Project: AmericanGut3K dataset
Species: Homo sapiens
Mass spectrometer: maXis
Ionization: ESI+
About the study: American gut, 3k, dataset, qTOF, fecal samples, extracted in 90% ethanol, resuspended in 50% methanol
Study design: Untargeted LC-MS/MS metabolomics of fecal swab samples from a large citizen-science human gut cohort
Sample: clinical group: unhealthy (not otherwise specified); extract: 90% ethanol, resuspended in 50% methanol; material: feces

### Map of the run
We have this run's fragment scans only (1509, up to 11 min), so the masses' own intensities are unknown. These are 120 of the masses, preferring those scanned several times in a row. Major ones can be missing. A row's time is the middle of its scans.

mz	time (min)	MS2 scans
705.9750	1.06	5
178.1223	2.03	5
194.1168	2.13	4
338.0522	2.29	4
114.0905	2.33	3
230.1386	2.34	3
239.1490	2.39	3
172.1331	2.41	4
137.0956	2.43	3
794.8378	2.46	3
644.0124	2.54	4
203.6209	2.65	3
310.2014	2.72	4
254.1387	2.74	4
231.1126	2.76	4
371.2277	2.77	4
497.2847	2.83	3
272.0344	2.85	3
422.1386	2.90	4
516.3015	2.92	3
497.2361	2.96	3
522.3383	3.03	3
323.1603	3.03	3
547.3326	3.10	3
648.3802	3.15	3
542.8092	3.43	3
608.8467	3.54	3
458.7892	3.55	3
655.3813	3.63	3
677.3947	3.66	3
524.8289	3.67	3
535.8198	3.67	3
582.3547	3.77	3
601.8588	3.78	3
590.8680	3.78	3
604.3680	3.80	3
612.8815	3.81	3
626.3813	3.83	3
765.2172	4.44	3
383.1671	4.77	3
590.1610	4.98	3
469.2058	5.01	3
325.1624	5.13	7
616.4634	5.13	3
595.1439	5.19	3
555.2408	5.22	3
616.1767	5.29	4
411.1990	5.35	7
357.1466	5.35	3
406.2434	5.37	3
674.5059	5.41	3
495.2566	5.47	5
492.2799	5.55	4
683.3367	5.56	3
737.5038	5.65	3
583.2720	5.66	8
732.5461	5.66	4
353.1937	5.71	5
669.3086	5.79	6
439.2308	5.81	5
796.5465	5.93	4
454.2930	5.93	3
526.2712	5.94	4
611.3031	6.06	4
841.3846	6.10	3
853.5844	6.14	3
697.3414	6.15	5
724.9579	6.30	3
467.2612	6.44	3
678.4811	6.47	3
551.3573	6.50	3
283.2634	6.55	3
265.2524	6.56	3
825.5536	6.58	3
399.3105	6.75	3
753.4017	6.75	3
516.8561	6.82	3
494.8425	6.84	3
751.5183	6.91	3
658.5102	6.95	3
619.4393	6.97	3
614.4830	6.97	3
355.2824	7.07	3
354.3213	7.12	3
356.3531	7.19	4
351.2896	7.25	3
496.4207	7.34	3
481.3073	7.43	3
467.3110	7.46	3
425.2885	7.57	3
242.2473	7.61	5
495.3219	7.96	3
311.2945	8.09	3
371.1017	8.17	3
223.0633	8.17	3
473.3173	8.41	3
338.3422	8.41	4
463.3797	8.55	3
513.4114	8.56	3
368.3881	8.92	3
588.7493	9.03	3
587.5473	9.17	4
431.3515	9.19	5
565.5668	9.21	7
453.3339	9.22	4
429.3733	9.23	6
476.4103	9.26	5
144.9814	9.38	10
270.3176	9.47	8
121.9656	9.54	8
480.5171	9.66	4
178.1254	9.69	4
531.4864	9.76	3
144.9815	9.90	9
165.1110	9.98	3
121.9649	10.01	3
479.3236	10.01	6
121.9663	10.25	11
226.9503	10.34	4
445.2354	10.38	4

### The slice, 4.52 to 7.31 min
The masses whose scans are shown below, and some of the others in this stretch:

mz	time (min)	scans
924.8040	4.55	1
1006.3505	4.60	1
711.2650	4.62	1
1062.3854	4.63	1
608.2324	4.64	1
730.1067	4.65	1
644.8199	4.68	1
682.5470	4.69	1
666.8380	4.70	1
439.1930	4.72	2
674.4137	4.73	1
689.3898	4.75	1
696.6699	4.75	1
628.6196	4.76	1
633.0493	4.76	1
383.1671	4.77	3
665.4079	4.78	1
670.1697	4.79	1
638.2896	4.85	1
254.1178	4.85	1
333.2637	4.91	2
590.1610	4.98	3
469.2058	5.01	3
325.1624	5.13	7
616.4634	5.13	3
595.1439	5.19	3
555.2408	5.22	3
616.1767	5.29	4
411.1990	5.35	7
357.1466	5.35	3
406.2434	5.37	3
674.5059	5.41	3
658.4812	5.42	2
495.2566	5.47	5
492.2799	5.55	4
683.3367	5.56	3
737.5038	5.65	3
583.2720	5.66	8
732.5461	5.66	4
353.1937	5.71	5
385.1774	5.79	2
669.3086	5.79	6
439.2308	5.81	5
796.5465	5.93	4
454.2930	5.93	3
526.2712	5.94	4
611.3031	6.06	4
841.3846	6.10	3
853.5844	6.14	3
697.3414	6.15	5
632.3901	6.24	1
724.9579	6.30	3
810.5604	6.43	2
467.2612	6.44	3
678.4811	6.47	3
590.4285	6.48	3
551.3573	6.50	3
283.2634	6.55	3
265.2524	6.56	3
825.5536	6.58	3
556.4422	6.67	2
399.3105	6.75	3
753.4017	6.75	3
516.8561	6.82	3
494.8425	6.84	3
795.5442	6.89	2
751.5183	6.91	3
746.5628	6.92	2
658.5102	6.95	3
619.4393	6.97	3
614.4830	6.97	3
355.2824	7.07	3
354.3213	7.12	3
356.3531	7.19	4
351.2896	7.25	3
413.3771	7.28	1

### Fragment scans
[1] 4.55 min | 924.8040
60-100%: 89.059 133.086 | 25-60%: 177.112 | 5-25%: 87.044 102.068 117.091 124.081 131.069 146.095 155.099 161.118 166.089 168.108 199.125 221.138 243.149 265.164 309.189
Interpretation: Low-mass fragments fit 161.118 C8H17O3+, 89.059 C4H9O2+, 87.044 C4H7O2+. Commonly read as 89.059 (polyethylene glycol unit), though other structures fit.

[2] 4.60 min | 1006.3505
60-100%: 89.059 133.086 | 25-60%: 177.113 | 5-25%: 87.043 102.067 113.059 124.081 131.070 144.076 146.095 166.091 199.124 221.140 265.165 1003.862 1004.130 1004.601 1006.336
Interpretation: Low-mass fragments fit 144.076 C5H10N3O2+, 89.059 C4H9O2+, 87.043 C4H7O2+. Commonly read as 89.059 (polyethylene glycol unit), though other structures fit.

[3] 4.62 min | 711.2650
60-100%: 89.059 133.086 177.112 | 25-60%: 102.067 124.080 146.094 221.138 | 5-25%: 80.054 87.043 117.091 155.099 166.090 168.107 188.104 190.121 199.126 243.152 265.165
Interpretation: Low-mass fragments fit 89.059 C4H9O2+, 87.043 C4H7O2+. Commonly read as 89.059 (polyethylene glycol unit), though other structures fit.

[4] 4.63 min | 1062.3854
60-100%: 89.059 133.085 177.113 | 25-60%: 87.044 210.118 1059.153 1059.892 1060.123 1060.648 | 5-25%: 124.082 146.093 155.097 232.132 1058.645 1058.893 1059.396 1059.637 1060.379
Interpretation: Low-mass fragments fit 89.059 C4H9O2+, 87.044 C4H7O2+. Commonly read as 89.059 (polyethylene glycol unit), though other structures fit.

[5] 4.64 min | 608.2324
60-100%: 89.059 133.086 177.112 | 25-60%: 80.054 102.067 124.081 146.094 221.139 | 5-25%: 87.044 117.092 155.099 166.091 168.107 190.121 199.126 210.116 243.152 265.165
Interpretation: Low-mass fragments fit 117.092 C6H13O2+, 89.059 C4H9O2+, 87.044 C4H7O2+. Commonly read as 89.059 (polyethylene glycol unit), though other structures fit.

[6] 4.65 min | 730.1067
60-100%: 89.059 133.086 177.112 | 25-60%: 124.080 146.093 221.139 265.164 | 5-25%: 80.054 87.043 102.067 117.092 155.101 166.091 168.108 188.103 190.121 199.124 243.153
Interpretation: Low-mass fragments fit 117.092 C6H13O2+, 89.059 C4H9O2+, 87.043 C4H7O2+. Commonly read as 89.059 (polyethylene glycol unit), though other structures fit.

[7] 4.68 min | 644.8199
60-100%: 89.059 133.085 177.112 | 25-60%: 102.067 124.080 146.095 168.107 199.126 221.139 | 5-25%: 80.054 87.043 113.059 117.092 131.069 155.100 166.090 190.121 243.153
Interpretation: Low-mass fragments fit 89.059 C4H9O2+, 87.043 C4H7O2+. Commonly read as 89.059 (polyethylene glycol unit), though other structures fit.

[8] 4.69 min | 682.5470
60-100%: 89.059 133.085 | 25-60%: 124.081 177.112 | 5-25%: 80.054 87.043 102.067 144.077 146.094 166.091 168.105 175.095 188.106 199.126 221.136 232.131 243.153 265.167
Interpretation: Low-mass fragments fit 89.059 C4H9O2+, 87.043 C4H7O2+. Commonly read as 89.059 (polyethylene glycol unit), though other structures fit.

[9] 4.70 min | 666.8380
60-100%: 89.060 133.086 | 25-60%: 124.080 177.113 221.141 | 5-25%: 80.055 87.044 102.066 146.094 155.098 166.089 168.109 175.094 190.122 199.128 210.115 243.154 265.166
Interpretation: Low-mass fragments fit 89.060 C4H9O2+, 87.044 C4H7O2+. Commonly read as 89.060 (polyethylene glycol unit), though other structures fit.

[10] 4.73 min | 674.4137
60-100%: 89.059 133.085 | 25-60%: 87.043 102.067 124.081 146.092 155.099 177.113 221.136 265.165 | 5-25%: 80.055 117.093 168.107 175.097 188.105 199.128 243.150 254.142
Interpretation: Low-mass fragments fit 89.059 C4H9O2+, 87.043 C4H7O2+. Commonly read as 89.059 (polyethylene glycol unit), though other structures fit.

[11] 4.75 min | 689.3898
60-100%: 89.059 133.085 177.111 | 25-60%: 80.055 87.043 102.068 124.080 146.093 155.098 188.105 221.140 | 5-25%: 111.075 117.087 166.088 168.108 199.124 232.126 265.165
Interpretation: Low-mass fragments fit 89.059 C4H9O2+, 87.043 C4H7O2+. Commonly read as 89.059 (polyethylene glycol unit), though other structures fit.

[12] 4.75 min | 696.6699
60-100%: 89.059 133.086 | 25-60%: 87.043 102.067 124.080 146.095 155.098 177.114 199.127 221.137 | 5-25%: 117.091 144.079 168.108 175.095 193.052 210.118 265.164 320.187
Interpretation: Low-mass fragments fit 117.091 C6H13O2+, 89.059 C4H9O2+, 87.043 C4H7O2+. Commonly read as 89.059 (polyethylene glycol unit), though other structures fit.

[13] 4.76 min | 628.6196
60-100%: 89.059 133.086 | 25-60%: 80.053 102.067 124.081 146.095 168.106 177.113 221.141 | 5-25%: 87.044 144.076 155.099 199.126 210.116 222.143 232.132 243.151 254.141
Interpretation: Low-mass fragments fit 146.095 C10H12N+, 144.076 C5H10N3O2+, 89.059 C4H9O2+, 87.044 C4H7O2+. Commonly read as 89.059 (polyethylene glycol unit), though other structures fit.

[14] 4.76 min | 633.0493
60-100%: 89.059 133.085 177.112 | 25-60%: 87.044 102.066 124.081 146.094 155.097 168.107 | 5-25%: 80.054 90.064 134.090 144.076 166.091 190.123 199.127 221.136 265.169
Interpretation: Low-mass fragments fit 144.076 C5H10N3O2+, 89.059 C4H9O2+, 87.044 C4H7O2+. Commonly read as 89.059 (polyethylene glycol unit), though other structures fit.

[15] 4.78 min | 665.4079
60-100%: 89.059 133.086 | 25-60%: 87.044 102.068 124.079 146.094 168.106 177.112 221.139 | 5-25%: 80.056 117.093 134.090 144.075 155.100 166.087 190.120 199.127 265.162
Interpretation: Low-mass fragments fit 166.087 C9H12NO2+, 89.059 C4H9O2+, 87.044 C4H7O2+. Commonly read as 89.059 (polyethylene glycol unit), though other structures fit.

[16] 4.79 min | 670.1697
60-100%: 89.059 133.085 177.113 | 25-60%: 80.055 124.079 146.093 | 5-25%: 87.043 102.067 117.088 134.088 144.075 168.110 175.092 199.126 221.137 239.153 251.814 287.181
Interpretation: Low-mass fragments fit 89.059 C4H9O2+, 87.043 C4H7O2+. Commonly read as 89.059 (polyethylene glycol unit), though other structures fit.

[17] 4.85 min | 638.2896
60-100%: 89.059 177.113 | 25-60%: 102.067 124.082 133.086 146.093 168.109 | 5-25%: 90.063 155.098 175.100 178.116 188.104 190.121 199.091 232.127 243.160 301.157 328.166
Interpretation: Low-mass fragments fit 89.059 C4H9O2+. Commonly read as 89.059 (polyethylene glycol unit), though other structures fit.

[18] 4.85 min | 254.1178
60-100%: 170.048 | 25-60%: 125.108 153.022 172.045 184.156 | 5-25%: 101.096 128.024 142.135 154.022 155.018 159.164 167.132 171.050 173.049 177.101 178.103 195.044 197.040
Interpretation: Tentatively Proguanil, CC(C)NC(=N)NC(N)=Nc1ccc(Cl)cc1 (C11H16ClN5, [M+H]+). (p = 0.61).
Chance of each structure for C11H16ClN5 [M+H]+: 61% Proguanil, CC(C)NC(=N)NC(N)=Nc1ccc(Cl)cc1 | 39% none of these
Assigned peaks: 195.044 C8H8ClN4+ (loss of C3H9N) | 170.048 C7H9ClN3+ (loss of C4H8N2) | 153.022 C7H6ClN2+ | 142.135 C7H16N3+ | 125.108 C7H13N2+

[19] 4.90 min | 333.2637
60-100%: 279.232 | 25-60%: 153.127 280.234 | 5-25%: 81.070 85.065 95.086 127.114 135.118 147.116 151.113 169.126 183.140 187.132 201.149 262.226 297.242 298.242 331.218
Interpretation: C18H37O5+; most likely C18H36O5 as [M+H]+. No structure assigned. (p = 0.93). Likely class: Fatty Acyls.
Chance of each structure for C18H36O5 [M+H]+: 9% 10,11,12-trihydroxyoctadecanoic acid, CCCCCCC(O)C(O)C(O)CCCCCCCCC(=O)O | 4% 9,11,12-trihydroxyoctadecanoic acid, CCCCCCC(O)C(O)CC(O)CCCCCCCC(=O)O | 4% 9,10,12-trihydroxyoctadecanoic acid, CCCCCCC(O)CC(O)C(O)CCCCCCCC(=O)O | 3% Isophloionolic acid, O=C(O)CCCCCCCC(O)C(O)CCCCCCCCO | 80% none of these
Assigned peaks: 297.242 C18H33O3+ (loss of 2 H2O) | 279.232 C18H31O2+ (loss of 3 H2O) | 201.149 C11H21O3+ | 187.132 C10H19O3+ | 153.127 C10H17O+ | 147.116 C11H15+ | 95.086 C7H11+ | 85.065 C5H9O+ | 81.070 C6H9+

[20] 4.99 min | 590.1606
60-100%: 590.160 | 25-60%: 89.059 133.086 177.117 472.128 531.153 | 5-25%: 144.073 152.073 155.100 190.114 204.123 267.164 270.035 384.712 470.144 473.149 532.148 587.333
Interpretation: Low-mass fragments fit 89.059 C4H9O2+. Commonly read as 89.059 (polyethylene glycol unit), though other structures fit.

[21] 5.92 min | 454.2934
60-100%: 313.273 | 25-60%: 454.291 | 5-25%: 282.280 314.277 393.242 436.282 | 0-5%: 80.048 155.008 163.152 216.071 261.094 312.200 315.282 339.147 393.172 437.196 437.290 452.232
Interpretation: Fragments are those of a lysophosphatidylethanolamine. Mass fits LPE 16:0, C21H44NO7P, as [M+H]+.
Assigned peaks: 454.291 C21H45NO7P+ precursor | 436.282 C21H43NO6P+ (loss of H2O) | 313.273 C19H37O3+

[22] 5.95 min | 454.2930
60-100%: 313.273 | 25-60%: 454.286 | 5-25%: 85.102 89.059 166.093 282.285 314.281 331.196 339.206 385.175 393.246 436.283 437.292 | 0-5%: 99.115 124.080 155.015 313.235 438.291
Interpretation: LPE 16:0, C21H44NO7P, [M+H]+; lysophosphatidylethanolamine by its class-specific fragments.
Assigned peaks: 436.283 C21H43NO6P+ (loss of H2O) | 339.206 C19H32O3P+ | 313.273 C19H37O3+ | 313.235 C18H33O4+ | 89.059 C4H9O2+ | 85.102 C6H13+

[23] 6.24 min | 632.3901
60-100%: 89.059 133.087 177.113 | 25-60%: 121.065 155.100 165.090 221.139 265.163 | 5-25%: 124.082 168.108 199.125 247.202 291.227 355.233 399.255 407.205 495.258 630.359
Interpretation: Low-mass fragments fit 89.059 C4H9O2+. Commonly read as 89.059 (polyethylene glycol unit), though other structures fit.

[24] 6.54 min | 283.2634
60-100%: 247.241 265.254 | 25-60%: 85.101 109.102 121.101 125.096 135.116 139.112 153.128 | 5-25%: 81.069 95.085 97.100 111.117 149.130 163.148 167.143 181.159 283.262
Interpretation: Composition C18H35O2+; not identified further. (p = 1.00).
Assigned peaks: 283.262 C18H35O2+ precursor | 265.254 C18H33O+ (loss of H2O) | 247.241 C18H31+ (loss of 2 H2O) | 181.159 C12H21O+ | 167.143 C11H19O+ | 153.128 C10H17O+ | 139.112 C9H15O+ | 135.116 C10H15+ | 125.096 C8H13O+ | 121.101 C9H13+ | 111.117 C8H15+ | 109.102 C8H13+ | 97.100 C7H13+ | 95.085 C7H11+ | 85.101 C6H13+ | 81.069 C6H9+

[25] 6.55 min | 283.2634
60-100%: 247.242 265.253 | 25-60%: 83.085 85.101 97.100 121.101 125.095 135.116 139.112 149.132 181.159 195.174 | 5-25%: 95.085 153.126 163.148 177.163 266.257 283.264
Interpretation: Composition C18H35O2+; not identified further. (p = 1.00).
Assigned peaks: 283.264 C18H35O2+ precursor | 265.253 C18H33O+ (loss of H2O) | 247.242 C18H31+ (loss of 2 H2O) | 195.174 C13H23O+ (loss of C5H12O) | 181.159 C12H21O+ | 149.132 C11H17+ | 139.112 C9H15O+ | 135.116 C10H15+ | 125.095 C8H13O+ | 121.101 C9H13+ | 97.100 C7H13+ | 95.085 C7H11+ | 85.101 C6H13+ | 83.085 C6H11+

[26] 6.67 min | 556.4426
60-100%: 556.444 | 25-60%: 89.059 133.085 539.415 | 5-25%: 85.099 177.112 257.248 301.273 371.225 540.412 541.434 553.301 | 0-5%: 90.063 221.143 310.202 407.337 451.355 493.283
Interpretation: Composition C28H62NO9+; not identified further. (p = 1.00).
Assigned peaks: 556.444 C28H62NO9+ precursor | 540.412 C27H58NO9+ (loss of CH4) | 539.415 C28H59O9+ (loss of NH3) | 407.337 C22H47O6+ | 371.225 C16H35O9+ | 301.273 C18H37O3+ | 257.248 C16H33O2+ | 89.059 C4H9O2+

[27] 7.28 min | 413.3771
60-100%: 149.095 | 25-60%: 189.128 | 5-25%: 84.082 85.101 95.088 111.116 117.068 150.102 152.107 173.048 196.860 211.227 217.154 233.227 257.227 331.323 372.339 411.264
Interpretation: Composition C29H49O+; not identified further. (p = 0.97).
Assigned peaks: 257.227 C19H29+ | 149.095 C10H13O+ | 111.116 C8H15+ | 85.101 C6H13+

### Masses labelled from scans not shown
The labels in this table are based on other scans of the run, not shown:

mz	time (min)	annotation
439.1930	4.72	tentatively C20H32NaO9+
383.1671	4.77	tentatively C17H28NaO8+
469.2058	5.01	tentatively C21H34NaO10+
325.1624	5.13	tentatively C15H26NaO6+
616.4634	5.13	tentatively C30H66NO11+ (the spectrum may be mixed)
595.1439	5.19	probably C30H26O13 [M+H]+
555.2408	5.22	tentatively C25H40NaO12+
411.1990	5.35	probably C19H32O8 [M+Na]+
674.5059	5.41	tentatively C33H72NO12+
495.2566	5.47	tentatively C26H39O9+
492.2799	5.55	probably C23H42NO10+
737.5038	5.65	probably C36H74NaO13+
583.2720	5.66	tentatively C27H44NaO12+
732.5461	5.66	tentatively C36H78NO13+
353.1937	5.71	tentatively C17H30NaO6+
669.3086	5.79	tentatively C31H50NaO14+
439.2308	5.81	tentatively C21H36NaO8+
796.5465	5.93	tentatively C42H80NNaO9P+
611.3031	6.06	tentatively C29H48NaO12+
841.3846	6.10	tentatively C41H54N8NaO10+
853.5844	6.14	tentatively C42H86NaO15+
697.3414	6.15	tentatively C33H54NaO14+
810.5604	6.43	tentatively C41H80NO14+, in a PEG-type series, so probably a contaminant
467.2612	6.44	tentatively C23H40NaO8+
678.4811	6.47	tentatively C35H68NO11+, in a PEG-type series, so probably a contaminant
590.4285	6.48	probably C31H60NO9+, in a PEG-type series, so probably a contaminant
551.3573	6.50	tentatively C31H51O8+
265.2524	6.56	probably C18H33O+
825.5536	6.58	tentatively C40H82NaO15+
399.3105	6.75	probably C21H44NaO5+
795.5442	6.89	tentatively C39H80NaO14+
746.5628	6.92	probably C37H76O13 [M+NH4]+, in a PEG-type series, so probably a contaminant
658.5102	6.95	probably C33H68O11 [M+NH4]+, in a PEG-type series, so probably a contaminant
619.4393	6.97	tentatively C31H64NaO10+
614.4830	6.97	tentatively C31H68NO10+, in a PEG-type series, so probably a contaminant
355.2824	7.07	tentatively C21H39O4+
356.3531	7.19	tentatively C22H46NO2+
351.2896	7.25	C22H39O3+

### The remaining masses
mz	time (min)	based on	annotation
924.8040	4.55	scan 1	not assigned
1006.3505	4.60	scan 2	not assigned
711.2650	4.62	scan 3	not assigned
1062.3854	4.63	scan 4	not assigned
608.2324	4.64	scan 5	not assigned
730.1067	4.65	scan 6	not assigned
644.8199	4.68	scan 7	not assigned
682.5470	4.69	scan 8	not assigned
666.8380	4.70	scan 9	not assigned
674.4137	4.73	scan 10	not assigned
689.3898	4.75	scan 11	not assigned
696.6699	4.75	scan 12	not assigned
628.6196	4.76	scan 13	not assigned
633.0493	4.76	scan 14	not assigned
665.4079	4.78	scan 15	not assigned
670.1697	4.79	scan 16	not assigned
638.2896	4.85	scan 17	not assigned
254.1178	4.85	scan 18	tentatively Proguanil, C11H16ClN5 [M+H]+
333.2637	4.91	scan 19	probably C18H36O5 [M+H]+
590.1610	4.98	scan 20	not assigned
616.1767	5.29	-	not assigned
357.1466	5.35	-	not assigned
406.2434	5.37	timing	probably [M+NH4]+ of the molecule that gives 411.1990 (C19H32O8)
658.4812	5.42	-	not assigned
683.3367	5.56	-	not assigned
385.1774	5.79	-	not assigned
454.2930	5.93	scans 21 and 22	LPE 16:0, C21H44NO7P [M+H]+
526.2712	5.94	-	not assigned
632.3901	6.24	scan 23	not assigned
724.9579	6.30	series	likely an ethoxylated polymer, one of a series with steps of C2H4O
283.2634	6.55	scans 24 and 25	C18H35O2+
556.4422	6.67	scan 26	C28H62NO9+, in a PEG-type series, so probably a contaminant
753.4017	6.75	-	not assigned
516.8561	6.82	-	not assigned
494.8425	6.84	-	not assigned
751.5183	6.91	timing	probably [M+Na]+ of the molecule that gives 746.5628 (C37H76O13), in a PEG-type series, so probably a contaminant
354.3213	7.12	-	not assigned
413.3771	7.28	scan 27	C29H49O+

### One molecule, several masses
- At 5.35 min, 2 masses probably come from one molecule, C19H32O8: 411.1990 [M+Na]+ and 406.2434 [M+NH4]+.
- At 6.92 min, 2 masses probably come from one molecule, C37H76O13, in a PEG-type series, so probably a contaminant: 746.5628 [M+NH4]+ and 751.5183 [M+Na]+.